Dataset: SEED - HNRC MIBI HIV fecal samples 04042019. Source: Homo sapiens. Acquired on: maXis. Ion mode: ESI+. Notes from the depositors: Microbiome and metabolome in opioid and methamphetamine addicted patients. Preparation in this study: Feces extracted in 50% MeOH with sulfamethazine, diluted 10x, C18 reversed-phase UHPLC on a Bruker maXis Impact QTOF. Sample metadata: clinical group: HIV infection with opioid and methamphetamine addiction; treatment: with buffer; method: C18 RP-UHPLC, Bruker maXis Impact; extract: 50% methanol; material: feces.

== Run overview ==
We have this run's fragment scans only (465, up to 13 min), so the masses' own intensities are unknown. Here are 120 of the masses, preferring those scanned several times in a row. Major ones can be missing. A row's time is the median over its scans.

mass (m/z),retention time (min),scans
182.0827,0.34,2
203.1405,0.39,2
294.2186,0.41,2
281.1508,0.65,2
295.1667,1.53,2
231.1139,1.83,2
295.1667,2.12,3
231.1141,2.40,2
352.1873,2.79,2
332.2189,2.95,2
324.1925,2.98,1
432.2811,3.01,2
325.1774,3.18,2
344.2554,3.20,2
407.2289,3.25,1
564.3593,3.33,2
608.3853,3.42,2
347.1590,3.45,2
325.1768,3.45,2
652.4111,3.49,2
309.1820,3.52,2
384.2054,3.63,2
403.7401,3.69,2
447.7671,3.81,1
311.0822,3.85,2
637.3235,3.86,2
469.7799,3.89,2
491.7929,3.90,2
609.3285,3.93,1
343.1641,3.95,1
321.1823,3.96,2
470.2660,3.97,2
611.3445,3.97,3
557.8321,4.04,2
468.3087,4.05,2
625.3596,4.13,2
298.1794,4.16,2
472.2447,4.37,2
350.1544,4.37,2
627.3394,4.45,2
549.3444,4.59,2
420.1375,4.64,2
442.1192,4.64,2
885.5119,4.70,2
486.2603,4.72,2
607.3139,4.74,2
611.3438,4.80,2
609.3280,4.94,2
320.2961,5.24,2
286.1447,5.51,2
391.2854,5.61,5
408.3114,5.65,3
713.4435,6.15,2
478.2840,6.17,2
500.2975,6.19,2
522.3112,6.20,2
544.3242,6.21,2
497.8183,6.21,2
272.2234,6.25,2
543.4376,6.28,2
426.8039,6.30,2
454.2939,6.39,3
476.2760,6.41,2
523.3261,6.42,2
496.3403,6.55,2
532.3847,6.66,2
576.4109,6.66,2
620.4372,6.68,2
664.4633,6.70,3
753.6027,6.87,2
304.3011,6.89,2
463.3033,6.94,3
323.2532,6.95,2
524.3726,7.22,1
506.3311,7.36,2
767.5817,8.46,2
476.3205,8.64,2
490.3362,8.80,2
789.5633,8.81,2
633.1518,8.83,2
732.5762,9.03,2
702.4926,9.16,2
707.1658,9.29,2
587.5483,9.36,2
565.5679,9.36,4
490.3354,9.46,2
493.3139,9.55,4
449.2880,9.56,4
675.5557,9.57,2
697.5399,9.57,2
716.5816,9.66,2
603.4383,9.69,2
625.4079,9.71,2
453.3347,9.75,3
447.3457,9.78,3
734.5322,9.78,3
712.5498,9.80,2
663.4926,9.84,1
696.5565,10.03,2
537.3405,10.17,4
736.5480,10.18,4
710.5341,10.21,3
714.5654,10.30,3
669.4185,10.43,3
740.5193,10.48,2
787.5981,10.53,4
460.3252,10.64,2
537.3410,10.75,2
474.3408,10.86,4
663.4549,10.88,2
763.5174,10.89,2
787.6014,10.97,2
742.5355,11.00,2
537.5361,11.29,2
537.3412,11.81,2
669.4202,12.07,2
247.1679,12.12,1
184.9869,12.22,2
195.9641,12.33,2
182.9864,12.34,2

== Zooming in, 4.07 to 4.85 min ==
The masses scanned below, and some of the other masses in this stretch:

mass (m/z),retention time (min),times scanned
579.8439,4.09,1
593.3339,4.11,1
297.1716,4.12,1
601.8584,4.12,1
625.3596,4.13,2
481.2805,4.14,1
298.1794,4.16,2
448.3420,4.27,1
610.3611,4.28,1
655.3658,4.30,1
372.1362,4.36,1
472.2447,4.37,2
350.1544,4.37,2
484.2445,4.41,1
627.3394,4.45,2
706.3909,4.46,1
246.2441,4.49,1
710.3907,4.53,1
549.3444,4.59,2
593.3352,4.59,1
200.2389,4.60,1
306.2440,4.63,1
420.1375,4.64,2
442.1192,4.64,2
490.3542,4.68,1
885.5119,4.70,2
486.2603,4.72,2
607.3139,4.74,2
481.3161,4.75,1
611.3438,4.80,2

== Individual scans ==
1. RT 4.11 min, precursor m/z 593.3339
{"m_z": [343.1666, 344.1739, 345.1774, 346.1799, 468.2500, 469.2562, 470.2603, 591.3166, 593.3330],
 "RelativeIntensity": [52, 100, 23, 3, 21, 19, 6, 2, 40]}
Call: Ion C33H45N4O6+, likely [M+H]+ of C33H44N4O6; structure open. Estimated probability 0.73. Class: Tetrapyrroles and derivatives.
Ranked candidates for C33H44N4O6 [M+H]+:
CCC1=C(C)C(Cc2[nH]c(C=C3N=C(CC4NC(=O)C(C)C4CC)C(C)=C3CCC(=O)O)c(CCC(=O)O)c2C)NC1=O (in silico) (16%)
not listed (84%)
Peaks:
468.2500: C26H34N3O5+
469.2562: C30H33N2O3+
593.3330: precursor

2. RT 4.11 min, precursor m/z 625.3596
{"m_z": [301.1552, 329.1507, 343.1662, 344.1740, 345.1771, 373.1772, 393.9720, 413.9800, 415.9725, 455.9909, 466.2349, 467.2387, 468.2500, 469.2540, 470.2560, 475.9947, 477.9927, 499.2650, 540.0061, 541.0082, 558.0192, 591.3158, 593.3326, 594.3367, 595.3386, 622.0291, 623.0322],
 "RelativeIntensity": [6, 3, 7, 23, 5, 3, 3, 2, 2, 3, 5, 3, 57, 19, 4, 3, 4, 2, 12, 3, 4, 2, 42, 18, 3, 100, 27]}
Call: Ion C34H49N4O7+, likely [M+H]+ of C34H48N4O7; structure open.

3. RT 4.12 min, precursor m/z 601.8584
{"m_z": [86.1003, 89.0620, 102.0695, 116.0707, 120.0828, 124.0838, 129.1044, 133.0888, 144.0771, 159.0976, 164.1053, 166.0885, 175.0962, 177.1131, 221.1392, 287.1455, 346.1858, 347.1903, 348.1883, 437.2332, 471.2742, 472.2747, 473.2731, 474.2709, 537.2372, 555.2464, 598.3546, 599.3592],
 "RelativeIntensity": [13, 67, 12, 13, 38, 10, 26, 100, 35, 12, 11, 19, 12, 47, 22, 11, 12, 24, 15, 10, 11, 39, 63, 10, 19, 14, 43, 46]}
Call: Fragments with one fitting formula: 129.1044 C6H13N2O+, 116.0707 C5H10NO2+, 89.0620 C4H9O2+. No confident formula. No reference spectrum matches.

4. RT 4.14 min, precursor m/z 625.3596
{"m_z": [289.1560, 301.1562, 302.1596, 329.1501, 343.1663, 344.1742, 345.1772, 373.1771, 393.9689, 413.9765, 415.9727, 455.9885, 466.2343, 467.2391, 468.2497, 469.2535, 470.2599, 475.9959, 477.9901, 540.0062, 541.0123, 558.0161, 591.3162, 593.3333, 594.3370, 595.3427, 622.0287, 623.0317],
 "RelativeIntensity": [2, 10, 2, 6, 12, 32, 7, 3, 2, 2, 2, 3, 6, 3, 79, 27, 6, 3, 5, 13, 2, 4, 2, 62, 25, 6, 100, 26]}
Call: Ion C34H49N4O7+, likely [M+H]+ of C34H48N4O7; structure open. Estimated probability 0.94. Class: Tetrapyrroles and derivatives.
Peaks:
301.1562: C17H21N2O3+
344.1742: C16H26NO7+
466.2343: C26H32N3O5+
468.2497: C26H34N3O5+
470.2599: C27H36NO6+
593.3333: C33H45N4O6+

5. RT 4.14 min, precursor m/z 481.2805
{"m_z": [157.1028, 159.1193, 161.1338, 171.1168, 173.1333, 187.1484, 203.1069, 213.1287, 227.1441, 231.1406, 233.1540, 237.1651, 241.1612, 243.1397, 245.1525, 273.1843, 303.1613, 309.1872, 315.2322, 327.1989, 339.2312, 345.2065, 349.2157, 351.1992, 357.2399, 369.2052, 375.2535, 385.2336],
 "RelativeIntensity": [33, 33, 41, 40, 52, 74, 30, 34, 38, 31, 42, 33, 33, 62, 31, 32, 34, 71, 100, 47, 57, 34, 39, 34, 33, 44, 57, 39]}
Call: Ion formula probably C26H41O8+. Estimated probability 0.76.
Peaks:
157.1028: C12H13+
159.1193: C12H15+
161.1338: C12H17+
171.1168: C13H15+
173.1333: C13H17+
187.1484: C14H19+
203.1069: C13H15O2+
213.1287: C15H17O+
227.1441: C16H19O+
231.1406: C15H19O2+
233.1540: C15H21O2+
237.1651: C18H21+
241.1612: C17H21O+
243.1397: C16H19O2+
273.1843: C18H25O2+
303.1613: C18H23O4+
315.2322: C21H31O2+
339.2312: C23H31O2+
345.2065: C21H29O4+
349.2157: C24H29O2+
351.1992: C23H27O3+
369.2052: C23H29O4+
375.2535: C23H35O4+

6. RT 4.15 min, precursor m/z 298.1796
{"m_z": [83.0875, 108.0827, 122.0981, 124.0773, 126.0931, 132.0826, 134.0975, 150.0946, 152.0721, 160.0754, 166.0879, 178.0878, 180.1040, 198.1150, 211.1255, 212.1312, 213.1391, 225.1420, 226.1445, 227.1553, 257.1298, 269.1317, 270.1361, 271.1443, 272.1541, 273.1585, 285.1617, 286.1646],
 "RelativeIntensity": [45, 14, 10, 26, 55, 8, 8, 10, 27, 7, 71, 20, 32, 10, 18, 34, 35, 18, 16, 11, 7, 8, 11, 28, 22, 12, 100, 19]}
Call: Fragments with one fitting formula: 134.0975 C9H12N+, 132.0826 C9H10N+, 122.0981 C8H12N+, 108.0827 C7H10N+, 83.0875 C6H11+. No confident formula. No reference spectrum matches.

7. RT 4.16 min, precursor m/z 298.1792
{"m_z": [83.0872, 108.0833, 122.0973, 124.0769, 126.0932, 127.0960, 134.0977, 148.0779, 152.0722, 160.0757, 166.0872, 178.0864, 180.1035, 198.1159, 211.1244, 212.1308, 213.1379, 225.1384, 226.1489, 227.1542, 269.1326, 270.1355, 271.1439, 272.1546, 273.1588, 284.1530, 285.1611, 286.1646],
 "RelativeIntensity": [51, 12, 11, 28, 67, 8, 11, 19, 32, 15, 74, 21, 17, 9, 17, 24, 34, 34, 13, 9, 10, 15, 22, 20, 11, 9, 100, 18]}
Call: Fragments with one fitting formula: 134.0977 C9H12N+, 83.0872 C6H11+. No confident formula. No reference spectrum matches.

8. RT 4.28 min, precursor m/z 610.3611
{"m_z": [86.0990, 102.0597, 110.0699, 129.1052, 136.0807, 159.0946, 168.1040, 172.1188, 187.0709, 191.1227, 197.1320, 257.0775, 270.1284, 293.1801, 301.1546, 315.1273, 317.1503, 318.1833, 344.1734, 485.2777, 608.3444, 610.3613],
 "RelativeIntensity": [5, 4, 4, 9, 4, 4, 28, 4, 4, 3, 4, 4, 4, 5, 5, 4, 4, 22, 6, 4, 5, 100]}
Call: Ion formula probably C33H48N5O6+. This ion alone may not settle the call. Estimated probability 0.64.
Peaks:
168.1040: C9H14NO2+
197.1320: C15H17+
257.0775: C10H13N2O6+
293.1801: C18H21N4+
318.1833: C17H24N3O3+
344.1734: C17H22N5O3+
485.2777: C26H37N4O5+
610.3613: precursor

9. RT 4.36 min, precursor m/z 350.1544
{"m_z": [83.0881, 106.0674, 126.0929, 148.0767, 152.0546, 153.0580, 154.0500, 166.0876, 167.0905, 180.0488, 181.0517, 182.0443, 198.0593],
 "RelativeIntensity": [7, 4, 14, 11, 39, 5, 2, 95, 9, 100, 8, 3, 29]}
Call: Candidate ion formulas, none certain: C17H24N3O3S+, score 0.42. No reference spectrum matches.

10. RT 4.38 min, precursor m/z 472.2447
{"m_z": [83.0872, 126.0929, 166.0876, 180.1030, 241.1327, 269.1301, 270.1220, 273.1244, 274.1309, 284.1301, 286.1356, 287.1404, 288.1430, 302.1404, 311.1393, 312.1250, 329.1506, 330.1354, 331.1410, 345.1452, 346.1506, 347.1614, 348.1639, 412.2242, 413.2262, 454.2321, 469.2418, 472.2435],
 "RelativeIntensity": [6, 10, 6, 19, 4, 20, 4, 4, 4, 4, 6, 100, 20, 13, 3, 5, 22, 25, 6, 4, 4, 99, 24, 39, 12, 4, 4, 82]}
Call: Ion C25H34N3O6+, likely [M+H]+ of C25H33N3O6; structure open. Estimated probability 0.91. Class: Tetrapyrroles and derivatives.
Peaks:
83.0872: C6H11+
126.0929: C7H12NO+
166.0876: C9H12NO2+
180.1030: C10H14NO2+
269.1301: C16H17N2O2+
273.1244: C15H17N2O3+
274.1309: C12H20NO6+
284.1301: C17H18NO3+
287.1404: C16H19N2O3+
302.1404: C17H20NO4+
312.1250: C18H18NO4+
329.1506: C18H21N2O4+
330.1354: C18H20NO5+
345.1452: C18H21N2O5+
347.1614: C18H23N2O5+
412.2242: C23H30N3O4+
472.2435: precursor

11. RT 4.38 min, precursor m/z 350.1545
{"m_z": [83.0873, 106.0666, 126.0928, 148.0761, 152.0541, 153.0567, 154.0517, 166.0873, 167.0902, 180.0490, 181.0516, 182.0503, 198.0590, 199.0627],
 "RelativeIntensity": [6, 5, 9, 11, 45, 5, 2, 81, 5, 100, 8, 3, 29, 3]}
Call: Fragments with one fitting formula: 83.0873 C6H11+. Candidate ion formulas, none certain: C17H24N3O3S+, score 0.47. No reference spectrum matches.

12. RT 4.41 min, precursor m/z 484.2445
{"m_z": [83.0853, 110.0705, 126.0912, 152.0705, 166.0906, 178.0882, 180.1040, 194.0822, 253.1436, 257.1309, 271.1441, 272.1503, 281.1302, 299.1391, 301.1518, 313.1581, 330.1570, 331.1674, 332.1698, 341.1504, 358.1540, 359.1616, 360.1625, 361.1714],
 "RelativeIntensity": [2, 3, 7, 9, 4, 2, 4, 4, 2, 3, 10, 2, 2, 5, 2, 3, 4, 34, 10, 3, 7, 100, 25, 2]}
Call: The ion is C26H34N3O6+. Estimated probability 0.98. Class: Tetrapyrroles and derivatives.
Peaks:
126.0912: C7H12NO+
152.0705: C8H10NO2+
180.1040: C10H14NO2+
194.0822: C10H12NO3+
271.1441: C16H19N2O2+
331.1674: C18H23N2O4+
359.1616: C19H23N2O5+

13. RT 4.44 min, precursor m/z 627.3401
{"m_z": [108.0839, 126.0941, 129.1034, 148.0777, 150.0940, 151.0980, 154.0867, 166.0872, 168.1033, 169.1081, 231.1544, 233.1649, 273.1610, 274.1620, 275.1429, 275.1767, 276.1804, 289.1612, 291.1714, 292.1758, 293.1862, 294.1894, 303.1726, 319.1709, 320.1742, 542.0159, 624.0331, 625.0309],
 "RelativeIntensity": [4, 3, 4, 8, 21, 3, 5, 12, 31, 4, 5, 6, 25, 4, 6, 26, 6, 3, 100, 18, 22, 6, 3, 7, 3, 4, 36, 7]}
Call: Ion C33H47N4O8+, likely [M+H]+ of C33H46N4O8; structure open. Estimated probability 0.87. Class: Tetrapyrroles and derivatives. This scan alone may not settle the call.
Peaks:
129.1034: C6H13N2O+
148.0777: C9H10NO+
150.0940: C9H12NO+
154.0867: C8H12NO2+
166.0872: C9H12NO2+
168.1033: C9H14NO2+
233.1649: C14H21N2O+
273.1610: C16H21N2O2+
275.1767: C16H23N2O2+
291.1714: C16H23N2O3+
319.1709: C22H23O2+

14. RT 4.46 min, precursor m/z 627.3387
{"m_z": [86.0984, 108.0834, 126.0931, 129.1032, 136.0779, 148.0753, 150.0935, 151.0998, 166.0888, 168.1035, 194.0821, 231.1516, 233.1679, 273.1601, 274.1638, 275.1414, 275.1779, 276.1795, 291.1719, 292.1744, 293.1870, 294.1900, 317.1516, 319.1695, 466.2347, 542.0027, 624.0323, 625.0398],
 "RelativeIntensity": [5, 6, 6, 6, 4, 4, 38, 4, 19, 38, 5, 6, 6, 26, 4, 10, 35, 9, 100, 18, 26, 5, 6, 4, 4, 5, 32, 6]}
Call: Ion C33H47N4O8+, likely [M+H]+ of C33H46N4O8; structure open. Estimated probability 0.90. Class: Tetrapyrroles and derivatives.
Peaks:
86.0984: C5H12N+
126.0931: C7H12NO+
129.1032: C6H13N2O+
136.0779: C8H10NO+
150.0935: C9H12NO+
166.0888: C9H12NO2+
168.1035: C9H14NO2+
194.0821: C10H12NO3+
231.1516: C14H19N2O+
233.1679: C14H21N2O+
275.1414: C15H19N2O3+
275.1779: C16H23N2O2+
291.1719: C16H23N2O3+
317.1516: C17H21N2O4+

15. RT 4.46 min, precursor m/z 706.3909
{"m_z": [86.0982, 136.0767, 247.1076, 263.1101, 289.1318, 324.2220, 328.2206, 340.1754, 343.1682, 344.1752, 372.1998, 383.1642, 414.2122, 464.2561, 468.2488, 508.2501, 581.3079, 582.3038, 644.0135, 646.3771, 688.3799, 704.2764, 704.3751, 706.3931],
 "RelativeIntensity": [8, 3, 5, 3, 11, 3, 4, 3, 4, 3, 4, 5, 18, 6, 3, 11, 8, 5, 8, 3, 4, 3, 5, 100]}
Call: Precursor loses H2O to 688.3799, C2H4O2 to 646.3771. Fragments with one fitting formula: 86.0982 C5H12N+. Candidate ion formulas, none certain: C41H57NO7P+, score 0.13. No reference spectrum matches.

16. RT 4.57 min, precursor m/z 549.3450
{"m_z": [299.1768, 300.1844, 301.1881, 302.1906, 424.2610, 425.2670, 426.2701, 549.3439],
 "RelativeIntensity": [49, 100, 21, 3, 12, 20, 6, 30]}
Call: Ion C32H45N4O4+, likely [M+H]+ of C32H44N4O4; structure open. Estimated probability 0.89. Class: Tetrapyrroles and derivatives. This scan alone may not settle the call.
Peaks:
299.1768: C18H23N2O2+
424.2610: C25H34N3O3+
549.3439: precursor

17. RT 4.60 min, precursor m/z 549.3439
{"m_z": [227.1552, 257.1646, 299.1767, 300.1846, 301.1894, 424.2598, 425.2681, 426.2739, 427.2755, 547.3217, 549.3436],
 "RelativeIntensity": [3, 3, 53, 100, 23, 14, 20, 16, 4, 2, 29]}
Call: Ion C32H45N4O4+, likely [M+H]+ of C32H44N4O4; structure open. Estimated probability 0.89. Class: Tetrapyrroles and derivatives. This scan alone may not settle the call.
Peaks:
299.1767: C18H23N2O2+
424.2598: C25H34N3O3+
425.2681: C27H37O4+
549.3436: precursor

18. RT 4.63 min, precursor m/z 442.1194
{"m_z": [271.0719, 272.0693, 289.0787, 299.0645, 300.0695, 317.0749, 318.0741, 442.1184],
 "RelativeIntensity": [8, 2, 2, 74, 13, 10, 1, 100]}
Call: [M+Na]+ of C20H19F2N3O5, probably Dolutegravir, CC1CCOC2Cn3cc(C(=O)NCc4ccc(F)cc4F)c(=O)c(O)c3C(=O)N12. Estimated probability 0.87. Class: Pyridines and derivatives.
Ranked candidates for C20H19F2N3O5 [M+Na]+:
Dolutegravir, CC1CCOC2Cn3cc(C(=O)NCc4ccc(F)cc4F)c(=O)c(O)c3C(=O)N12 (87%)
not listed (13%)

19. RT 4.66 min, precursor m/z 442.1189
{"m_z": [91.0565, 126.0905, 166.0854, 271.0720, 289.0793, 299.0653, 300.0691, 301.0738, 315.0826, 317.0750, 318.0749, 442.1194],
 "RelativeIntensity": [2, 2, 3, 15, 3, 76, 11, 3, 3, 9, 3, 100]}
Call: [M+Na]+ of C20H19F2N3O5, probably Dolutegravir, CC1CCOC2Cn3cc(C(=O)NCc4ccc(F)cc4F)c(=O)c(O)c3C(=O)N12. Estimated probability 0.87. Class: Pyridines and derivatives.
Ranked candidates for C20H19F2N3O5 [M+Na]+:
Dolutegravir, CC1CCOC2Cn3cc(C(=O)NCc4ccc(F)cc4F)c(=O)c(O)c3C(=O)N12 (87%)
not listed (13%)

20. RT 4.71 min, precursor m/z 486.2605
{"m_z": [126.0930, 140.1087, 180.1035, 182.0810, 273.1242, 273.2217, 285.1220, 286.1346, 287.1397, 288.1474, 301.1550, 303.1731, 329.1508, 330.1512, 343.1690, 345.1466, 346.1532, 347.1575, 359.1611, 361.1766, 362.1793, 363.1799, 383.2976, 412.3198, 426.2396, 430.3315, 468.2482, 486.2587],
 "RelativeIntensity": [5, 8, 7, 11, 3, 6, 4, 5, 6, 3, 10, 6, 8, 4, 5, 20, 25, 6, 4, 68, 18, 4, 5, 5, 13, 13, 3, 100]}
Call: Ion C26H36N3O6+, likely [M+H]+ of C26H35N3O6; structure open. Estimated probability 0.75.
Peaks:
126.0930: C7H12NO+
140.1087: C8H14NO+
180.1035: C10H14NO2+
182.0810: C9H12NO3+
273.1242: C15H17N2O3+
287.1397: C16H19N2O3+
288.1474: C13H22NO6+
301.1550: C17H21N2O3+
303.1731: C17H23N2O3+
329.1508: C18H21N2O4+
345.1466: C18H21N2O5+
359.1611: C19H23N2O5+
361.1766: C19H25N2O5+
426.2396: C24H32N3O4+
468.2482: C26H34N3O5+
486.2587: precursor

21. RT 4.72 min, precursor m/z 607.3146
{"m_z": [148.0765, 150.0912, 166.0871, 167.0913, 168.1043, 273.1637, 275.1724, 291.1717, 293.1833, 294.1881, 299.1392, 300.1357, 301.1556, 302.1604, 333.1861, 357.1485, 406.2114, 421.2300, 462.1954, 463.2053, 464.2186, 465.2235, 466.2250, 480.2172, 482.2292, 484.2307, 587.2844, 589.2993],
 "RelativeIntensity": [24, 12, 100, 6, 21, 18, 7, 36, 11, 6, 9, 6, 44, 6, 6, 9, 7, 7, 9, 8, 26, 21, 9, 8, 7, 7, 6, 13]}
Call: Ion C33H43N4O7+, likely [M+H]+ of C33H42N4O7; structure open. Estimated probability 0.84.
Peaks:
148.0765: C9H10NO+
166.0871: C9H12NO2+
168.1043: C9H14NO2+
275.1724: C11H23N4O4+
291.1717: C16H23N2O3+
293.1833: C11H25N4O5+
294.1881: C20H24NO+
300.1357: C16H18N3O3+
421.2300: C24H29N4O3+
462.1954: C27H28NO6+
464.2186: C26H30N3O5+
465.2235: C30H29N2O3+
482.2292: C26H32N3O6+

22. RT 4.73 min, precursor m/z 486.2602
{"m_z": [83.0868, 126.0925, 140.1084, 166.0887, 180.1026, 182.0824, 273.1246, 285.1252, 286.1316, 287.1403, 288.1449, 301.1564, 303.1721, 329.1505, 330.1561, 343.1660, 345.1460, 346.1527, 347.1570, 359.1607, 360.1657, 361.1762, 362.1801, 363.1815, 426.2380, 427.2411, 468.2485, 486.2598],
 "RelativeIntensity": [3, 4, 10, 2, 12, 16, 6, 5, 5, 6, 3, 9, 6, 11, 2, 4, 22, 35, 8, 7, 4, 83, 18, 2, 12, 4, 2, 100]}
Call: Ion C26H36N3O6+, likely [M+H]+ of C26H35N3O6; structure open. Estimated probability 0.76.
Peaks:
126.0925: C7H12NO+
140.1084: C8H14NO+
180.1026: C10H14NO2+
182.0824: C9H12NO3+
273.1246: C15H17N2O3+
285.1252: C16H17N2O3+
286.1316: C13H20NO6+
287.1403: C16H19N2O3+
301.1564: C17H21N2O3+
303.1721: C17H23N2O3+
329.1505: C18H21N2O4+
343.1660: C19H23N2O4+
345.1460: C18H21N2O5+
359.1607: C19H23N2O5+
360.1657: C23H22NO3+
361.1762: C19H25N2O5+
426.2380: C24H32N3O4+
486.2598: precursor

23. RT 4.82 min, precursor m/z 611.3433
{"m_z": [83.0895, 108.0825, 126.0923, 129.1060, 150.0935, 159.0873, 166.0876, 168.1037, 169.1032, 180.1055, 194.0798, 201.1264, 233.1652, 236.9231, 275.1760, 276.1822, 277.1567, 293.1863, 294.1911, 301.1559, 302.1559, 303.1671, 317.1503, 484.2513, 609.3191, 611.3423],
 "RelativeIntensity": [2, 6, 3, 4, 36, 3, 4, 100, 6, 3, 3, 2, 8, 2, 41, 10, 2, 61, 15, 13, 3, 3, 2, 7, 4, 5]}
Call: Ion C33H47N4O7+, likely [M+H]+ of C33H46N4O7; structure open. Estimated probability 0.83. Class: Tetrapyrroles and derivatives.
Peaks:
108.0825: C7H10N+
150.0935: C9H12NO+
168.1037: C9H14NO2+
169.1032: C13H13+
233.1652: C14H21N2O+
301.1559: C17H21N2O3+
611.3423: precursor

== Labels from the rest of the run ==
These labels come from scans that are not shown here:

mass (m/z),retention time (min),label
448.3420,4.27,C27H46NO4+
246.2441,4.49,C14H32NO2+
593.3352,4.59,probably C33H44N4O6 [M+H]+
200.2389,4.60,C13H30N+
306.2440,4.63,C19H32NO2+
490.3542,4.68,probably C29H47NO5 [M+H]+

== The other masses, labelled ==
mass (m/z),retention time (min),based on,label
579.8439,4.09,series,"likely an ethoxylated polymer, in a series 44.026 Da apart in neutral mass"
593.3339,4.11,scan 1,probably C33H44N4O6 [M+H]+
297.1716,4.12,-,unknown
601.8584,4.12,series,"likely an ethoxylated polymer, in a series 44.026 Da apart in neutral mass"
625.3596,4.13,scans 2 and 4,probably C34H48N4O7 [M+H]+
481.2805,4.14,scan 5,tentatively C26H41O8+
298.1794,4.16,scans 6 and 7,unknown
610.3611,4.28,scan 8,tentatively C33H48N5O6+
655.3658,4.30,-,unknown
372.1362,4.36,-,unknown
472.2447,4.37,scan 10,probably C25H33N3O6 [M+H]+
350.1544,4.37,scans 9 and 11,unknown
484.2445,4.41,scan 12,C26H34N3O6+
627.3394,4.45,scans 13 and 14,probably C33H46N4O8 [M+H]+
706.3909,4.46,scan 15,unknown
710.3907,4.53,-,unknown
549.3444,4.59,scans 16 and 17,probably C32H44N4O4 [M+H]+
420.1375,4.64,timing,probably [M+H]+ of the molecule that gives 442.1192 (likely Dolutegravir)
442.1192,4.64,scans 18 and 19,"likely Dolutegravir, C20H19F2N3O5 [M+Na]+"
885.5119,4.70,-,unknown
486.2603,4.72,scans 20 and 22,probably C26H35N3O6 [M+H]+
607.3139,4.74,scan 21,probably C33H42N4O7 [M+H]+
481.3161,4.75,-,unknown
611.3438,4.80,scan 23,probably C33H46N4O7 [M+H]+

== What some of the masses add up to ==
- At 4.64 min, 2 masses probably come from one molecule, likely Dolutegravir (C20H19F2N3O5): 442.1192 [M+Na]+ and 420.1375 [M+H]+.